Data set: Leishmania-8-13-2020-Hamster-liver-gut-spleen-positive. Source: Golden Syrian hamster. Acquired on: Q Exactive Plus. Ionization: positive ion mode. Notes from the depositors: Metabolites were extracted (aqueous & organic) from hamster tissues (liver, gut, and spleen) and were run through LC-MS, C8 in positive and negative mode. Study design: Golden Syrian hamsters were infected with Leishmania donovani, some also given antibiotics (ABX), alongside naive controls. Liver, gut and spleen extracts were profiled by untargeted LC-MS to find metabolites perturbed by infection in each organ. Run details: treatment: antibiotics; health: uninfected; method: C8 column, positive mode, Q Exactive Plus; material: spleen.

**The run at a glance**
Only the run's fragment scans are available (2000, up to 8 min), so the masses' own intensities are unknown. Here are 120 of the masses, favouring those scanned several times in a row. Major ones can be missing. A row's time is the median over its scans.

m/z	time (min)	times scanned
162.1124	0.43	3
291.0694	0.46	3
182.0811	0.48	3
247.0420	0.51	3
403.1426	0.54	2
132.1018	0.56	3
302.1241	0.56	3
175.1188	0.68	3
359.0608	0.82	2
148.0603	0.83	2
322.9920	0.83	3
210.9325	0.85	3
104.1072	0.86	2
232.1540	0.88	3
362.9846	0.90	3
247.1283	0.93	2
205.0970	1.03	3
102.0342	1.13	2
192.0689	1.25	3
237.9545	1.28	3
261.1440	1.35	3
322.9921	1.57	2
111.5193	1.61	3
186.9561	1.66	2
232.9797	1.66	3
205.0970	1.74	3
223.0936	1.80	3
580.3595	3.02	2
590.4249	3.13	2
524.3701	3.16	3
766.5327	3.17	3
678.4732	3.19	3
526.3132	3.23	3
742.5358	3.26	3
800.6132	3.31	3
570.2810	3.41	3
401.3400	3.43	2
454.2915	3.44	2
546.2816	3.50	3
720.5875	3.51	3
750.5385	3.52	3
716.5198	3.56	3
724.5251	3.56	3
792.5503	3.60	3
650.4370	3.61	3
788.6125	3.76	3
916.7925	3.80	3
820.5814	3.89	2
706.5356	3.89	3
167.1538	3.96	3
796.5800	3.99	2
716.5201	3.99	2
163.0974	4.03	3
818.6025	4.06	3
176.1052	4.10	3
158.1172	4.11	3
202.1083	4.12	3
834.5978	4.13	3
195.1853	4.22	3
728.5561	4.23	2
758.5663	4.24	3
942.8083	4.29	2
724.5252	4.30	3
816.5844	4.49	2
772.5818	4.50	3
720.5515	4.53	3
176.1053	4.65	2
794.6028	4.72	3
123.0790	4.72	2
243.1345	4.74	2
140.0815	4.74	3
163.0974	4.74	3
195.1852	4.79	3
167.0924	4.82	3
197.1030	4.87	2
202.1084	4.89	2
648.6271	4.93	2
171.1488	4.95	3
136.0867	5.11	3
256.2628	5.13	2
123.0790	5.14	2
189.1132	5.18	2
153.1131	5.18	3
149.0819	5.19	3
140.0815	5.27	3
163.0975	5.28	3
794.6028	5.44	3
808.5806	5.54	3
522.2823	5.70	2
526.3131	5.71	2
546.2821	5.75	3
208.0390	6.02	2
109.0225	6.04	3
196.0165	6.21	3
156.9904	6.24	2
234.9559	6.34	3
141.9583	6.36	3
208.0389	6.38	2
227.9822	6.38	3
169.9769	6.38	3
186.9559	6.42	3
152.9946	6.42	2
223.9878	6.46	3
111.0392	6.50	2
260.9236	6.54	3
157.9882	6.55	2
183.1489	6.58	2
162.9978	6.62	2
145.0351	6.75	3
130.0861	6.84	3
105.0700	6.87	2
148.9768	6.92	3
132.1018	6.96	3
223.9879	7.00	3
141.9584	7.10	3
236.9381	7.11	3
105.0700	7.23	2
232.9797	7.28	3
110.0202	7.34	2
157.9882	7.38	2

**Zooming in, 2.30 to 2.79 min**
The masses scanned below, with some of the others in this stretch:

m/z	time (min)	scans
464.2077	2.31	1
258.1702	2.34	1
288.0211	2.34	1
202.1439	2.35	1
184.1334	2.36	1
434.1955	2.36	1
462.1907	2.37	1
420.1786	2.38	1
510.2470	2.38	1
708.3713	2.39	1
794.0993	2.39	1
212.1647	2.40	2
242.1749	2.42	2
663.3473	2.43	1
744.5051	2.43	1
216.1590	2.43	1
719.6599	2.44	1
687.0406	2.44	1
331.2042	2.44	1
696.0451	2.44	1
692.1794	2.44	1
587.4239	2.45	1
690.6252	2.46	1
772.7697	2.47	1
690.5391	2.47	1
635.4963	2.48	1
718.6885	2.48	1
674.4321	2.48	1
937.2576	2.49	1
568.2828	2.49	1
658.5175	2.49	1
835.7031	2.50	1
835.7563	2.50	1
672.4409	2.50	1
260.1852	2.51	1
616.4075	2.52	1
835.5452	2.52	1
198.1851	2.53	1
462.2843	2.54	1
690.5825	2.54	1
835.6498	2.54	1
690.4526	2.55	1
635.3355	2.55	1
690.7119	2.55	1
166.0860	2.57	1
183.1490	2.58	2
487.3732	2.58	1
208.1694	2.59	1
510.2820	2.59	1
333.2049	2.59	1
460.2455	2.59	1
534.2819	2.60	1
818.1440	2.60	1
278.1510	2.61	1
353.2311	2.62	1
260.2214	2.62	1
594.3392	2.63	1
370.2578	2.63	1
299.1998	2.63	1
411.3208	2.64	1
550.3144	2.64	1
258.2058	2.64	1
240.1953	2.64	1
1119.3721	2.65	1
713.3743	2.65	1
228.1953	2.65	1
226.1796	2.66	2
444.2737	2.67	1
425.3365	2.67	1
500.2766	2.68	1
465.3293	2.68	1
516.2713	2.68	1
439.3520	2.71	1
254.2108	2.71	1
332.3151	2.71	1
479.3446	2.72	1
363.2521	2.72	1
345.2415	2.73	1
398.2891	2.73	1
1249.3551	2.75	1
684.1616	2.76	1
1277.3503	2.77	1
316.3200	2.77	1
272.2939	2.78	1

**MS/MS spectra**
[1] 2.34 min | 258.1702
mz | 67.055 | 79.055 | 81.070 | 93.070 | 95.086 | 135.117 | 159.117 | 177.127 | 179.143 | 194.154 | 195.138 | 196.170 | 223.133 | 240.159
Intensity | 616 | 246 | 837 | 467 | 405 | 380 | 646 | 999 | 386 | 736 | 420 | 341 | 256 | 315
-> Composition C13H24NO4+; not identified further.
Fragment ions:
  67.055 C5H7+
  79.055 C6H7+
  81.070 C6H9+
  93.070 C7H9+
  95.086 C7H11+
  135.117 C10H15+
  159.117 C12H15+
  177.127 C12H17O+
  179.143 C12H19O+ (CH5NO3 lost)
  194.154 C12H20NO+ (CH2O2 + H2O lost)
  195.138 C12H19O2+ (CH5NO2 lost)
  196.170 C12H22NO+ (CH2O3 lost)
  223.133 C13H19O3+ (H2O + NH3 lost)
  240.159 C13H22NO3+ (H2O lost)

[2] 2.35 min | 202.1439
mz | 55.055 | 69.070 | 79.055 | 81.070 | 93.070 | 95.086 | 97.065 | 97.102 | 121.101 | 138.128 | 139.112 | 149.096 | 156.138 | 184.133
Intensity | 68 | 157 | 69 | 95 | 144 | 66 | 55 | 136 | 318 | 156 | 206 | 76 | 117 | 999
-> [M+H]+ of C10H19NO3; best candidate, uncertain: 10-amino-10-oxodecanoic acid, NC(=O)CCCCCCCCC(=O)O.
Fragment ions:
  55.055 C4H7+
  69.070 C5H9+
  79.055 C6H7+
  81.070 C6H9+
  93.070 C7H9+
  95.086 C7H11+
  97.065 C6H9O+
  97.102 C7H13+
  121.101 C9H13+
  138.128 C9H16N+ (CH2O2 + H2O lost)
  139.112 C9H15O+ (CH5NO2 lost)
  149.096 C10H13O+ (2 H2O + NH3 lost)
  156.138 C9H18NO+ (CH2O2 lost)
  184.133 C10H18NO2+ (H2O lost)
Candidates for C10H19NO3 [M+H]+, with the chance of each:
  10-amino-10-oxodecanoic acid, NC(=O)CCCCCCCCC(=O)O, p=0.61
  8-amino-3,6-dimethyl-8-oxooctanoic acid, CC(CCC(C)CC(=O)O)CC(N)=O, p=0.08
  none of these, p=0.31

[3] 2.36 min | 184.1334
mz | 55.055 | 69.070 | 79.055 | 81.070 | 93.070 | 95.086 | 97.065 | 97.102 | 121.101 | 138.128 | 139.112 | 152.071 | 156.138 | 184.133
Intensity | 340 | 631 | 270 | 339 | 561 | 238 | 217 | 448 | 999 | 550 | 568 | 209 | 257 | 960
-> Elutes with scan 2, and together they fit one molecule, C10H19NO3, as [M+H]+ there and [M+H-H2O]+ here. That would make the ion C10H18NO2+.
Fragment ions:
  55.055 C4H7+
  69.070 C5H9+
  79.055 C6H7+
  81.070 C6H9+
  93.070 C7H9+ (C3H9NO2 lost)
  95.086 C7H11+ (C3H7NO2 lost)
  97.065 C6H9O+ (C4H9NO lost)
  97.102 C7H13+ (C3H5NO2 lost)
  121.101 C9H13+ (CH5NO2 lost)
  138.128 C9H16N+ (CH2O2 lost)
  139.112 C9H15O+ (CH3NO lost)
  156.138 C9H18NO+ (CO lost)
  184.133 C10H18NO2+ precursor

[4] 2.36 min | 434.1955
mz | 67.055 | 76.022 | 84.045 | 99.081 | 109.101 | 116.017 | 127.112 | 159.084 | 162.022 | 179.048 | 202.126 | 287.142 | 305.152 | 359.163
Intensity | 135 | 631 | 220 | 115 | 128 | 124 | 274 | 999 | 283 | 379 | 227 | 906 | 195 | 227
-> C18H32N3O7S+; most likely C18H31N3O7S as [M+H]+. No structure assigned.
Fragment ions:
  67.055 C5H7+
  76.022 C2H6NS+
  84.045 C4H6NO+
  99.081 C6H11O+
  109.101 C8H13+
  116.017 C4H6NOS+
  127.112 C8H15O+
  159.084 C8H15OS+
  162.022 C5H8NO3S+
  179.048 C5H11N2O3S+
  202.126 C10H20NOS+
  287.142 C13H23N2O3S+
  305.152 C13H25N2O4S+
  359.163 C16H27N2O5S+ (C2H5NO2 lost)
Candidates for C18H31N3O7S [M+H]+, with the chance of each:
  CCCCCC(=O)CCSCC(NC(=O)CCC(N)C(=O)O)C(=O)NCC(=O)O (in silico), p=0.21
  none of these, p=0.79

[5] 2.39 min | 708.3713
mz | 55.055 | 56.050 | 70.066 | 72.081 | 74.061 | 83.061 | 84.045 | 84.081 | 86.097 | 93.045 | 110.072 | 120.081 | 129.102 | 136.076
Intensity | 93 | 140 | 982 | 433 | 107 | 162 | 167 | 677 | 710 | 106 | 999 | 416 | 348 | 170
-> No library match. No confident formula. Fragments with one fitting formula: 120.081 C8H10N+, 110.072 C5H8N3+, 93.045 C5H5N2+, 86.097 C5H12N+, 84.081 C5H10N+, 84.045 C4H6NO+, 83.061 C4H7N2+, 74.061 C3H8NO+, 72.081 C4H10N+, 70.066 C4H8N+, 56.050 C3H6N+, 55.055 C4H7+.

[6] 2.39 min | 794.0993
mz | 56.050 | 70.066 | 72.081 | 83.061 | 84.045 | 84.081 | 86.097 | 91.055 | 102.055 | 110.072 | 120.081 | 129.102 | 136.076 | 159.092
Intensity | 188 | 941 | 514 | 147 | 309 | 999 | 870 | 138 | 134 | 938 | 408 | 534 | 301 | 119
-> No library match. No confident formula. Fragments with one fitting formula: 159.092 C10H11N2+, 120.081 C8H10N+, 110.072 C5H8N3+, 102.055 C4H8NO2+, 91.055 C7H7+, 86.097 C5H12N+, 84.081 C5H10N+, 84.045 C4H6NO+, 83.061 C4H7N2+, 72.081 C4H10N+, 70.066 C4H8N+, 56.050 C3H6N+.

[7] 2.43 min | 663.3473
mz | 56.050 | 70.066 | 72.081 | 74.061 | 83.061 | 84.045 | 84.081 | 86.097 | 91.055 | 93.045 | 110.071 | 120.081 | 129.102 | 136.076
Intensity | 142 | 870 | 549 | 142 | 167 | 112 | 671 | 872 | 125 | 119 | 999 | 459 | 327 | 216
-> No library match. No confident formula. Fragments with one fitting formula: 120.081 C8H10N+, 110.071 C5H8N3+, 93.045 C5H5N2+, 91.055 C7H7+, 86.097 C5H12N+, 84.081 C5H10N+, 84.045 C4H6NO+, 83.061 C4H7N2+, 74.061 C3H8NO+, 72.081 C4H10N+, 70.066 C4H8N+, 56.050 C3H6N+.

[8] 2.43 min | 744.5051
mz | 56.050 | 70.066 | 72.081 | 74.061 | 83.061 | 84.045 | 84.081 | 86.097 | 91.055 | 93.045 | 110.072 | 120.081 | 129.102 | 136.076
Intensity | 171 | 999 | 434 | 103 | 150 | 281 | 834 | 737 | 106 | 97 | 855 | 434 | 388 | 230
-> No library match. No confident formula. Fragments with one fitting formula: 120.081 C8H10N+, 110.072 C5H8N3+, 93.045 C5H5N2+, 91.055 C7H7+, 86.097 C5H12N+, 84.081 C5H10N+, 84.045 C4H6NO+, 83.061 C4H7N2+, 74.061 C3H8NO+, 72.081 C4H10N+, 70.066 C4H8N+, 56.050 C3H6N+.

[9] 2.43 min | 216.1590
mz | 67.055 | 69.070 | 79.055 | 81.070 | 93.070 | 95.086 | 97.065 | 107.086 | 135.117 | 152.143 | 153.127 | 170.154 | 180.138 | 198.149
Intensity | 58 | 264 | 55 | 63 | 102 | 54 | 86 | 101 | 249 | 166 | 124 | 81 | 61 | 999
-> C11H22NO3+; most likely C11H21NO3 as [M+H]+. No structure assigned.
Fragment ions:
  67.055 C5H7+
  69.070 C5H9+
  79.055 C6H7+
  81.070 C6H9+
  93.070 C7H9+
  95.086 C7H11+
  97.065 C6H9O+
  107.086 C8H11+
  135.117 C10H15+
  152.143 C10H18N+ (CH2O2 + H2O lost)
  153.127 C10H17O+ (CH5NO2 lost)
  170.154 C10H20NO+ (CH2O2 lost)
  180.138 C11H18NO+ (2 H2O lost)
  198.149 C11H20NO2+ (H2O lost)
Candidates for C11H21NO3 [M+H]+, with the chance of each:
  11-amino-11-oxoundecanoic acid, NC(=O)CCCCCCCCCC(=O)O (in silico), p=0.19
  11-amino-2-oxoundecanoic acid, NCCCCCCCCCC(=O)C(=O)O, p=0.03
  none of these, p=0.78

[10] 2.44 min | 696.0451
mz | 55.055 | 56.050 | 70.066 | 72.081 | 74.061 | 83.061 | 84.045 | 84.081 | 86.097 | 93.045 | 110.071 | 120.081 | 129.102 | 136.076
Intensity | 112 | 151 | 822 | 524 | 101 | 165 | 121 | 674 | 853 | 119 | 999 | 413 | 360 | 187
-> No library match. No confident formula. Fragments with one fitting formula: 120.081 C8H10N+, 110.071 C5H8N3+, 93.045 C5H5N2+, 86.097 C5H12N+, 84.081 C5H10N+, 84.045 C4H6NO+, 83.061 C4H7N2+, 74.061 C3H8NO+, 72.081 C4H10N+, 70.066 C4H8N+, 56.050 C3H6N+, 55.055 C4H7+.

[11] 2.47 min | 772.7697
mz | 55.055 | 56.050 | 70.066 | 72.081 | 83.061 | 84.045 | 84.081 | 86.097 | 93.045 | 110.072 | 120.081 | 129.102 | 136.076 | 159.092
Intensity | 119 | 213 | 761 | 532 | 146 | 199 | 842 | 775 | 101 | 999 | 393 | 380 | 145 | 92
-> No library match. No confident formula. Fragments with one fitting formula: 159.092 C10H11N2+, 120.081 C8H10N+, 110.072 C5H8N3+, 93.045 C5H5N2+, 86.097 C5H12N+, 84.081 C5H10N+, 84.045 C4H6NO+, 83.061 C4H7N2+, 72.081 C4H10N+, 70.066 C4H8N+, 56.050 C3H6N+, 55.055 C4H7+.

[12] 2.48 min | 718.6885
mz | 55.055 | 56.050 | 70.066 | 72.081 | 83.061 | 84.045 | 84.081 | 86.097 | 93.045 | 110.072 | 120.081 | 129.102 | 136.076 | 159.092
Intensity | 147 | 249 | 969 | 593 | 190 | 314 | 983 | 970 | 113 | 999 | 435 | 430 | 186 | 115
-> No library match. No confident formula. Fragments with one fitting formula: 159.092 C10H11N2+, 120.081 C8H10N+, 110.072 C5H8N3+, 93.045 C5H5N2+, 86.097 C5H12N+, 84.081 C5H10N+, 84.045 C4H6NO+, 83.061 C4H7N2+, 72.081 C4H10N+, 70.066 C4H8N+, 56.050 C3H6N+, 55.055 C4H7+.

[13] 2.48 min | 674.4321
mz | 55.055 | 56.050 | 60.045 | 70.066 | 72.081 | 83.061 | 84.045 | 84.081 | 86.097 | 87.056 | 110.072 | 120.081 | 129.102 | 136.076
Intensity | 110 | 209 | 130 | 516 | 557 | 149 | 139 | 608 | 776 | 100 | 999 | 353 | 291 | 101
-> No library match. Formula candidates: C41H60N3O3S+ 0.09. Fragments with one fitting formula: 120.081 C8H10N+, 110.072 C5H8N3+, 87.056 C3H7N2O+, 86.097 C5H12N+, 84.081 C5H10N+, 84.045 C4H6NO+, 83.061 C4H7N2+, 72.081 C4H10N+, 70.066 C4H8N+, 60.045 C2H6NO+, 56.050 C3H6N+, 55.055 C4H7+.

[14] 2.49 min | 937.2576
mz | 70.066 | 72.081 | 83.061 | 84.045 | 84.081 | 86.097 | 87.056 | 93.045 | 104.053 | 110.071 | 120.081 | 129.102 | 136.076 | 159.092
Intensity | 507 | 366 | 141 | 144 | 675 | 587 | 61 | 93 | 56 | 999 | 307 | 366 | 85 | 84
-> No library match. No confident formula. Fragments with one fitting formula: 159.092 C10H11N2+, 120.081 C8H10N+, 110.071 C5H8N3+, 93.045 C5H5N2+, 87.056 C3H7N2O+, 86.097 C5H12N+, 84.081 C5H10N+, 84.045 C4H6NO+, 83.061 C4H7N2+, 72.081 C4H10N+, 70.066 C4H8N+.

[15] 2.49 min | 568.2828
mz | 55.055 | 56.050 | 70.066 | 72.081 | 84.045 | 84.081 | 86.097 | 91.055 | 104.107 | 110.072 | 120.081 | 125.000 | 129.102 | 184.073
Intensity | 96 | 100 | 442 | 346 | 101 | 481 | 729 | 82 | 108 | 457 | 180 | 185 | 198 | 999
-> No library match. No confident formula. Fragments with one fitting formula: 120.081 C8H10N+, 110.072 C5H8N3+, 104.107 C5H14NO+, 91.055 C7H7+, 86.097 C5H12N+, 84.081 C5H10N+, 84.045 C4H6NO+, 72.081 C4H10N+, 70.066 C4H8N+, 56.050 C3H6N+, 55.055 C4H7+.

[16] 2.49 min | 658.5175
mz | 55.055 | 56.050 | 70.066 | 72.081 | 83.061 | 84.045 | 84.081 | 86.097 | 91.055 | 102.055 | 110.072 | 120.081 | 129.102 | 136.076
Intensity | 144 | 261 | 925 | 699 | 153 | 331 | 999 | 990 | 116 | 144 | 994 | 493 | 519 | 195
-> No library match. No confident formula. Fragments with one fitting formula: 136.076 C8H10NO+, 120.081 C8H10N+, 110.072 C5H8N3+, 102.055 C4H8NO2+, 91.055 C7H7+, 86.097 C5H12N+, 84.081 C5H10N+, 84.045 C4H6NO+, 83.061 C4H7N2+, 72.081 C4H10N+, 70.066 C4H8N+, 56.050 C3H6N+, 55.055 C4H7+.

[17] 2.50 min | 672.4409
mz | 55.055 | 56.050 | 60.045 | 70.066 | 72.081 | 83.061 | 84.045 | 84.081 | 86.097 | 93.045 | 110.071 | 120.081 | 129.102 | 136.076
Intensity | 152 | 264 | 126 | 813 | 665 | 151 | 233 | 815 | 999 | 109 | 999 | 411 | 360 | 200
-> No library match. Formula candidates: C34H62N3O10+ 0.37. Fragments with one fitting formula: 120.081 C8H10N+, 110.071 C5H8N3+, 93.045 C5H5N2+, 86.097 C5H12N+, 84.081 C5H10N+, 84.045 C4H6NO+, 83.061 C4H7N2+, 72.081 C4H10N+, 70.066 C4H8N+, 60.045 C2H6NO+, 56.050 C3H6N+, 55.055 C4H7+.

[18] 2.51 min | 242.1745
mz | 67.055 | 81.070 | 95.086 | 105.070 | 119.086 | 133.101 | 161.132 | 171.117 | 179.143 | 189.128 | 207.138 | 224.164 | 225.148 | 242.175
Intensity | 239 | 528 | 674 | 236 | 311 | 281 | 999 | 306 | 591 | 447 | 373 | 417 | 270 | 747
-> Composition C13H24NO3+; not identified further.
Fragment ions:
  67.055 C5H7+
  81.070 C6H9+
  95.086 C7H11+
  105.070 C8H9+
  119.086 C9H11+
  133.101 C10H13+
  161.132 C12H17+
  171.117 C13H15+
  179.143 C12H19O+ (CH5NO2 lost)
  189.128 C13H17O+ (2 H2O + NH3 lost)
  207.138 C13H19O2+ (H2O + NH3 lost)
  224.164 C13H22NO2+ (H2O lost)
  225.148 C13H21O3+ (NH3 lost)
  242.175 C13H24NO3+ precursor

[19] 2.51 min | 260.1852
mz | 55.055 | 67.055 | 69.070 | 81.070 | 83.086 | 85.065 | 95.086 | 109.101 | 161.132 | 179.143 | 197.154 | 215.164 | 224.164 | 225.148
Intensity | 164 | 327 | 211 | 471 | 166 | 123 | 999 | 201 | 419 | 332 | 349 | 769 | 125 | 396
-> Composition C13H26NO4+; not identified further.
Fragment ions:
  55.055 C4H7+
  67.055 C5H7+
  69.070 C5H9+
  81.070 C6H9+
  83.086 C6H11+
  85.065 C5H9O+
  95.086 C7H11+
  109.101 C8H13+
  161.132 C12H17+
  179.143 C12H19O+
  197.154 C12H21O2+ (CH5NO2 lost)
  215.164 C12H23O3+ (CH3NO lost)
  224.164 C13H22NO2+ (2 H2O lost)
  225.148 C13H21O3+ (H2O + NH3 lost)

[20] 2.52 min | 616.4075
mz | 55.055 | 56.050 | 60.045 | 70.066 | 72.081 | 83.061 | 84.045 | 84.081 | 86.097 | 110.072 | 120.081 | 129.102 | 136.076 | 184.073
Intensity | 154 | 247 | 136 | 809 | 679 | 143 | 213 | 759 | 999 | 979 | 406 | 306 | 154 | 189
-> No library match. No confident formula. Fragments with one fitting formula: 136.076 C8H10NO+, 120.081 C8H10N+, 110.072 C5H8N3+, 86.097 C5H12N+, 84.081 C5H10N+, 84.045 C4H6NO+, 83.061 C4H7N2+, 72.081 C4H10N+, 70.066 C4H8N+, 60.045 C2H6NO+, 56.050 C3H6N+, 55.055 C4H7+.

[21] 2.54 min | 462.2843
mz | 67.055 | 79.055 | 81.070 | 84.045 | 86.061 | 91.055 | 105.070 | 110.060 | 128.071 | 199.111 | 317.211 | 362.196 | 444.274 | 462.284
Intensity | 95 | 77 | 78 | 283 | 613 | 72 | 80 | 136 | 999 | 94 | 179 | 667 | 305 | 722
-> Composition C26H40NO6+; not identified further.
Fragment ions:
  67.055 C5H7+
  79.055 C6H7+
  81.070 C6H9+
  84.045 C4H6NO+
  86.061 C4H8NO+
  91.055 C7H7+
  105.070 C8H9+
  110.060 C6H8NO+
  128.071 C6H10NO2+
  199.111 C14H15O+
  317.211 C20H29O3+
  362.196 C20H28NO5+
  444.274 C26H38NO5+ (H2O lost)
  462.284 C26H40NO6+ precursor

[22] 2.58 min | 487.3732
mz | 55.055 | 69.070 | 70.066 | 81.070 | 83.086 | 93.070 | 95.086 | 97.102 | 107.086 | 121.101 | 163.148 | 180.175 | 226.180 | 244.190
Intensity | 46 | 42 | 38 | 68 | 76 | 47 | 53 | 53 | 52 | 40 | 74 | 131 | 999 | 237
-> Composition C26H51N2O6+; not identified further.
Fragment ions:
  55.055 C4H7+
  69.070 C5H9+
  81.070 C6H9+
  83.086 C6H11+
  93.070 C7H9+
  95.086 C7H11+
  97.102 C7H13+
  107.086 C8H11+
  121.101 C9H13+
  163.148 C12H19+
  180.175 C12H22N+
  226.180 C13H24NO2+
  244.190 C13H26NO3+

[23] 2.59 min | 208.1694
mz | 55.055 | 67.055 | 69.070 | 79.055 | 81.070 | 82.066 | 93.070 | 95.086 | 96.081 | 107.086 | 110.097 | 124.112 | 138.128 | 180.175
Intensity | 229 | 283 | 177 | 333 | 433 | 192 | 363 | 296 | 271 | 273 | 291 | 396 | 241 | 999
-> Composition C13H22NO+; not identified further.
Fragment ions:
  55.055 C4H7+
  67.055 C5H7+
  69.070 C5H9+
  79.055 C6H7+
  81.070 C6H9+
  82.066 C5H8N+
  93.070 C7H9+
  95.086 C7H11+
  96.081 C6H10N+
  107.086 C8H11+
  110.097 C7H12N+ (C6H10O lost)
  124.112 C8H14N+ (C5H8O lost)
  138.128 C9H16N+ (C4H6O lost)
  180.175 C12H22N+ (CO lost)

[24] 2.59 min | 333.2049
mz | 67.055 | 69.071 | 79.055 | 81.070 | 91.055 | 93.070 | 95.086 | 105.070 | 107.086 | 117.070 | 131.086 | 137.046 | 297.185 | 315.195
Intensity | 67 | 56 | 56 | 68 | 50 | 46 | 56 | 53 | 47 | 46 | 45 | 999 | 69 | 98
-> Composition C20H29O4+; not identified further. Some main peaks are unassigned, so the spectrum may be mixed.

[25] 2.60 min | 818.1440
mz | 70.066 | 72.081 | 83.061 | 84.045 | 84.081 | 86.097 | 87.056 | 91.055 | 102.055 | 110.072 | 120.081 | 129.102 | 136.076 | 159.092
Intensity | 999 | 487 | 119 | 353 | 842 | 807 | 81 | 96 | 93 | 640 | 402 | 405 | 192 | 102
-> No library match. No confident formula. Fragments with one fitting formula: 159.092 C10H11N2+, 120.081 C8H10N+, 110.072 C5H8N3+, 102.055 C4H8NO2+, 91.055 C7H7+, 87.056 C3H7N2O+, 86.097 C5H12N+, 84.081 C5H10N+, 84.045 C4H6NO+, 83.061 C4H7N2+, 72.081 C4H10N+, 70.066 C4H8N+.

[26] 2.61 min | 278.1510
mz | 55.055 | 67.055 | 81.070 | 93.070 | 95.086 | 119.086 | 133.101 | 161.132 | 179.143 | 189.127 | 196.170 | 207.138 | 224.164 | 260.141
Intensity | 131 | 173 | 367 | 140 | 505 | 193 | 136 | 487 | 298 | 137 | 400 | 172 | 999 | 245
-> Composition C14H25KNO2+; not identified further. Another ion of the same compound would help confirm this.
Fragment ions:
  55.055 C4H7+
  67.055 C5H7+
  81.070 C6H9+
  93.070 C7H9+
  95.086 C7H11+
  119.086 C9H11+
  133.101 C10H13+
  161.132 C12H17+
  179.143 C12H19O+ (C2H6KNO lost)
  189.127 C13H17O+
  196.170 C12H22NO+ (C2H3KO lost)
  207.138 C13H19O2+
  224.164 C13H22NO2+ (CH3K lost)
  260.141 C14H23KNO+ (H2O lost)

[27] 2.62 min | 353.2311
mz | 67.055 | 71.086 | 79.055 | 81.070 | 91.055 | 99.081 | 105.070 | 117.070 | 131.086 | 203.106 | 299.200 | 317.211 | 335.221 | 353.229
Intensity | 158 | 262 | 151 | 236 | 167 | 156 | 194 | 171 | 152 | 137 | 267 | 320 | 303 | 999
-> Level 3: related to the [M+H-H2O]+ ion of dinoprost, CCCCCC(O)C=CC1C(O)CC(O)C1CC=CCCCC(=O)O, with +O (+15.9949 Da). Ion formula C20H33O5+. The formula is firmer than the structure.
Fragment ions:
  67.055 C5H7+
  71.086 C5H11+
  79.055 C6H7+
  81.070 C6H9+
  91.055 C7H7+
  105.070 C8H9+
  117.070 C9H9+
  131.086 C10H11+
  299.200 C20H27O2+ (3 H2O lost)
  317.211 C20H29O3+ (2 H2O lost)
  335.221 C20H31O4+ (H2O lost)
  353.229 C20H33O5+ precursor

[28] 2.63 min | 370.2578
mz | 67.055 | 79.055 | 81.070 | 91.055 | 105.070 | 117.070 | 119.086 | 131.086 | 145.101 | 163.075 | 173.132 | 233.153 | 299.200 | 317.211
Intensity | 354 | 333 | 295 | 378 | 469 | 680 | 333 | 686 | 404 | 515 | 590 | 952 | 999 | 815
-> [M+NH4]+ of C20H32O5: Prostaglandin E2, CCCCCC(O)C=CC1C(O)CC(=O)C1CC=CCCCC(=O)O, or an isomer much like it.
Fragment ions:
  67.055 C5H7+
  79.055 C6H7+
  81.070 C6H9+
  91.055 C7H7+
  105.070 C8H9+
  117.070 C9H9+
  119.086 C9H11+
  131.086 C10H11+
  145.101 C11H13+
  163.075 C10H11O2+
  173.132 C13H17+
  299.200 C20H27O2+
  317.211 C20H29O3+ (2 H2O + NH3 lost)
Candidates for C20H32O5 [M+NH4]+, with the chance of each:
  Prostaglandin E2, CCCCCC(O)C=CC1C(O)CC(=O)C1CC=CCCCC(=O)O, p=0.34
  PGI2, CCCCCC(O)C=CC1C(O)CC2OC(=CCCCC(=O)O)CC21, p=0.06
  CCCCCC=CCC(O)C=CC1C(=O)CC(O)C1CCCC(=O)O, p=0.06
  CCCCC(O)CC=CC1C(O)CC(=O)C1CC=CCCCC(=O)O, p=0.04
  CCCCCC(O)C=CC1C(O)CC2OCC(=CCCCC(=O)O)C21, p=0.03
  none of these, p=0.47

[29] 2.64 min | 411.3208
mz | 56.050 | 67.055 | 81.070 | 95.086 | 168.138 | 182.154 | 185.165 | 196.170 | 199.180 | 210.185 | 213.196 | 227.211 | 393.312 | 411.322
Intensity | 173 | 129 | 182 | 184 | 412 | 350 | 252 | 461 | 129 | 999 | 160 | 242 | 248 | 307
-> Composition C23H43N2O4+; not identified further.
Fragment ions:
  56.050 C3H6N+
  67.055 C5H7+
  81.070 C6H9+
  95.086 C7H11+
  168.138 C10H18NO+
  182.154 C11H20NO+
  185.165 C10H21N2O+
  196.170 C12H22NO+
  199.180 C11H23N2O+
  210.185 C13H24NO+
  213.196 C12H25N2O+
  227.211 C13H27N2O+
  393.312 C23H41N2O3+ (H2O lost)
  411.322 C23H43N2O4+ precursor

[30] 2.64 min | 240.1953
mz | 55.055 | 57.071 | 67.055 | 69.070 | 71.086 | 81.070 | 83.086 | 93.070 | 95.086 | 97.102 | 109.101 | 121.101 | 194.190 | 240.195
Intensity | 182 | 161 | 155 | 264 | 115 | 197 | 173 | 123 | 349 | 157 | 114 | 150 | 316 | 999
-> Composition C14H26NO2+; not identified further.
Fragment ions:
  55.055 C4H7+
  57.071 C4H9+
  67.055 C5H7+
  69.070 C5H9+
  71.086 C5H11+
  81.070 C6H9+
  83.086 C6H11+
  93.070 C7H9+
  95.086 C7H11+
  97.102 C7H13+
  109.101 C8H13+
  121.101 C9H13+
  194.190 C13H24N+ (CH2O2 lost)
  240.195 C14H26NO2+ precursor

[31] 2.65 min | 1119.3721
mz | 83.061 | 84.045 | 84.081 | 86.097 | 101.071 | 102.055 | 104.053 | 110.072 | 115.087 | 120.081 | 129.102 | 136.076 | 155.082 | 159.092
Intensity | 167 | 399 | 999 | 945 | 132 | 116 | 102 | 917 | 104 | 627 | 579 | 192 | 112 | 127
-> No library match. No confident formula. Fragments with one fitting formula: 159.092 C10H11N2+, 120.081 C8H10N+, 115.087 C5H11N2O+, 110.072 C5H8N3+, 102.055 C4H8NO2+, 101.071 C4H9N2O+, 86.097 C5H12N+, 84.081 C5H10N+, 84.045 C4H6NO+, 83.061 C4H7N2+.

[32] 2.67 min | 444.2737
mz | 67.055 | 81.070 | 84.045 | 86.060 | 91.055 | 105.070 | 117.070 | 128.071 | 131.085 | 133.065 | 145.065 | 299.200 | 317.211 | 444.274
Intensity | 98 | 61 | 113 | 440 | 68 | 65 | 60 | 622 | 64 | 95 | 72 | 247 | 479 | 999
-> Composition C26H38NO5+; not identified further.
Fragment ions:
  67.055 C5H7+
  81.070 C6H9+
  84.045 C4H6NO+
  86.060 C4H8NO+
  91.055 C7H7+
  105.070 C8H9+
  117.070 C9H9+
  128.071 C6H10NO2+
  131.085 C10H11+
  133.065 C9H9O+
  145.065 C10H9O+
  299.200 C20H27O2+
  317.211 C20H29O3+
  444.274 C26H38NO5+ precursor

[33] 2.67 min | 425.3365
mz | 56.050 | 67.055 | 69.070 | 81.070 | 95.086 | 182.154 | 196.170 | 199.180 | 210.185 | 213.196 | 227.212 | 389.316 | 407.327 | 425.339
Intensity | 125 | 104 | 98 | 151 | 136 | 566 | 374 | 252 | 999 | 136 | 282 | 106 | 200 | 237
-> C24H45N2O4+; most likely C24H44N2O4 as [M+H]+. No structure assigned.
Fragment ions:
  56.050 C3H6N+
  67.055 C5H7+
  69.070 C5H9+
  81.070 C6H9+
  95.086 C7H11+
  182.154 C11H20NO+
  196.170 C12H22NO+
  199.180 C11H23N2O+
  210.185 C13H24NO+
  213.196 C12H25N2O+
  227.212 C13H27N2O+
  389.316 C24H41N2O2+ (2 H2O lost)
  407.327 C24H43N2O3+ (H2O lost)
  425.339 C24H45N2O4+ precursor

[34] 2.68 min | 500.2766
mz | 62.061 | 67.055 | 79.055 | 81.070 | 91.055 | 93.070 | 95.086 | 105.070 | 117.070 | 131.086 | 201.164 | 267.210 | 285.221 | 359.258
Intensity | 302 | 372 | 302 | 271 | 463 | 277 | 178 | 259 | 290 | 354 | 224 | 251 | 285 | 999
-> Level 3: C25H42NO7P | [M+H]+ | LPE 20:5 or isomer.
Fragment ions:
  79.055 C6H7+
  81.070 C6H9+
  91.055 C7H7+
  93.070 C7H9+
  95.086 C7H11+
  117.070 C9H9+
  131.086 C10H11+
  201.164 C15H21+
  359.258 C23H35O3+

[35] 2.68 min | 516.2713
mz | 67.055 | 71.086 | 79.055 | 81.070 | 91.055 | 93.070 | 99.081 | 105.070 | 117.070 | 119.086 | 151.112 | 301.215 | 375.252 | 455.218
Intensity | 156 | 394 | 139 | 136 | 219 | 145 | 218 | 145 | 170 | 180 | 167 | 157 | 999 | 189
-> Composition C25H43NO8P+; not identified further.
Fragment ions:
  67.055 C5H7+
  71.086 C5H11+
  79.055 C6H7+
  81.070 C6H9+
  91.055 C7H7+
  93.070 C7H9+
  99.081 C6H11O+
  105.070 C8H9+
  117.070 C9H9+
  119.086 C9H11+
  151.112 C10H15O+
  301.215 C20H29O2+
  375.252 C23H35O4+
  455.218 C23H36O7P+ (C2H7NO lost)

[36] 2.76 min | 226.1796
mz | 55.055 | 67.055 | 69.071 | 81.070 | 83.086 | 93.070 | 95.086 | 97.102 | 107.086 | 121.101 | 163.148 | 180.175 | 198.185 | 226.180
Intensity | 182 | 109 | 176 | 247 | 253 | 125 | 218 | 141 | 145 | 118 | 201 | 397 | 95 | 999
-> Composition C13H24NO2+; not identified further.
Fragment ions:
  55.055 C4H7+
  67.055 C5H7+
  69.071 C5H9+
  81.070 C6H9+
  83.086 C6H11+
  93.070 C7H9+
  95.086 C7H11+
  97.102 C7H13+
  107.086 C8H11+
  121.101 C9H13+
  163.148 C12H19+ (CH5NO2 lost)
  180.175 C12H22N+ (CH2O2 lost)
  198.185 C12H24NO+ (CO lost)
  226.180 C13H24NO2+ precursor
Candidates, with the chance of each:
  13-amino-13-oxotridecanoic acid, NC(=O)CCCCCCCCCCCC(=O)O as [M+H-H2O]+ (in silico), p=0.09
  azacyclotetradecane-2,14-dione, O=C1CCCCCCCCCCCC(=O)N1 as [M+H]+, p=0.03
  12-(methylamino)-12-oxododecanoic acid, CNC(=O)CCCCCCCCCCC(=O)O as [M+H-H2O]+, p=0.03
  none of these, p=0.85

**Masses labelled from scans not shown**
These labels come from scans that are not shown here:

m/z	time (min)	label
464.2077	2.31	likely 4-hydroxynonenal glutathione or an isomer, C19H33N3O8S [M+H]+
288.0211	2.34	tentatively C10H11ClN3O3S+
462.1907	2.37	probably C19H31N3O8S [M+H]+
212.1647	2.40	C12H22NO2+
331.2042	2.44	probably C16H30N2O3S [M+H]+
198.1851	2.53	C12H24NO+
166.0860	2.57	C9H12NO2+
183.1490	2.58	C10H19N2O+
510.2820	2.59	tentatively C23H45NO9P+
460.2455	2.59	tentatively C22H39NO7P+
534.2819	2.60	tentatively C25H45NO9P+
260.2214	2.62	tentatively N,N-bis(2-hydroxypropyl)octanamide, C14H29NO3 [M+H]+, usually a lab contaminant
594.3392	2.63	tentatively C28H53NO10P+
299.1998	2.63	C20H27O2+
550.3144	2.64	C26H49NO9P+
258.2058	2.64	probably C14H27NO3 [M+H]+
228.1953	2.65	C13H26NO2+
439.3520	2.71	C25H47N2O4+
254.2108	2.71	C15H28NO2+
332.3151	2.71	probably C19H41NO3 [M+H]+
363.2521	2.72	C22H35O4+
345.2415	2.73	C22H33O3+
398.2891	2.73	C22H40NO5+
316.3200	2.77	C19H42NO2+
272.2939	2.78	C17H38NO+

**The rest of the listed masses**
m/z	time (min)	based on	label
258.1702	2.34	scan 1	C13H24NO4+
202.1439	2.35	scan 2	tentatively 10-amino-10-oxodecanoic acid, C10H19NO3 [M+H]+
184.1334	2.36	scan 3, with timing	probably [M+H-H2O]+ of the molecule that gives 202.1439 (tentatively 10-amino-10-oxodecanoic acid)
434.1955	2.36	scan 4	probably C18H31N3O7S [M+H]+
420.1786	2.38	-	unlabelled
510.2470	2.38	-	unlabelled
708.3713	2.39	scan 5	unlabelled
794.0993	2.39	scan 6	unlabelled
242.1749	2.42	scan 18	C13H24NO3+
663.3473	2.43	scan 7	unlabelled
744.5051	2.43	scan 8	unlabelled
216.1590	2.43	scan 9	probably C11H21NO3 [M+H]+
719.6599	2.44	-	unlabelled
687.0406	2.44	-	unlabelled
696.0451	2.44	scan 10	unlabelled
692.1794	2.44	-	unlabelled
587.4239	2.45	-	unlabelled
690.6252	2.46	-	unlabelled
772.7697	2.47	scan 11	unlabelled
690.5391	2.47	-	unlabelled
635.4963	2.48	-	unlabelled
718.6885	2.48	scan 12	unlabelled
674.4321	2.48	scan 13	unlabelled
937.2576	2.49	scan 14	unlabelled
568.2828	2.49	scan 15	unlabelled
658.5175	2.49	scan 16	unlabelled
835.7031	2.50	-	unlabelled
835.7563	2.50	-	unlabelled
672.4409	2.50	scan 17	unlabelled
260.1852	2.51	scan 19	C13H26NO4+
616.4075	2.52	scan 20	unlabelled
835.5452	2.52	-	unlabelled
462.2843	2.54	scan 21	C26H40NO6+
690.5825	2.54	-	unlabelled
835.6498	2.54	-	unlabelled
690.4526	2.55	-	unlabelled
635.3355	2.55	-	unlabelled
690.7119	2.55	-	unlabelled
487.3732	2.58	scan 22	C26H51N2O6+
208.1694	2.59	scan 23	C13H22NO+
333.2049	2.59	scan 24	probably C20H29O4+ (the spectrum may be mixed)
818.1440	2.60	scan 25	unlabelled
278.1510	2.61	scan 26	probably C14H25KNO2+
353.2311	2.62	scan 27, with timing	probably [M+H]+ of the molecule that gives 370.2578 (Prostaglandin E2 or an isomer)
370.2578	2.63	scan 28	Prostaglandin E2 or an isomer, C20H32O5 [M+NH4]+
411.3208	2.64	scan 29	C23H43N2O4+
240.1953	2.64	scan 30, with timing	probably [M+H-H2O]+ of the molecule that gives 258.2058 (C14H27NO3)
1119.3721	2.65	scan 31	unlabelled
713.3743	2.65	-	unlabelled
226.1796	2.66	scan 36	C13H24NO2+
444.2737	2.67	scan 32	C26H38NO5+
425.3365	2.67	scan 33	probably C24H44N2O4 [M+H]+
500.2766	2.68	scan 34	tentatively LPE 20:5 or an isomer, C25H42NO7P [M+H]+
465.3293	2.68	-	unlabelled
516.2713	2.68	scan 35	C25H43NO8P+
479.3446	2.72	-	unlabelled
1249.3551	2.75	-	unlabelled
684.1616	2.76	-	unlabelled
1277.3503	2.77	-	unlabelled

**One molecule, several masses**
- At 2.35 min, 2 masses probably come from one molecule, tentatively 10-amino-10-oxodecanoic acid (C10H19NO3): 202.1439 [M+H]+ and 184.1334 [M+H-H2O]+.
- At 2.63 min, 2 masses probably come from one molecule, Prostaglandin E2 or an isomer (C20H32O5): 370.2578 [M+NH4]+ and 353.2311 [M+H]+.
- At 2.64 min, 2 masses probably come from one molecule, C14H27NO3: 258.2058 [M+H]+ and 240.1953 [M+H-H2O]+.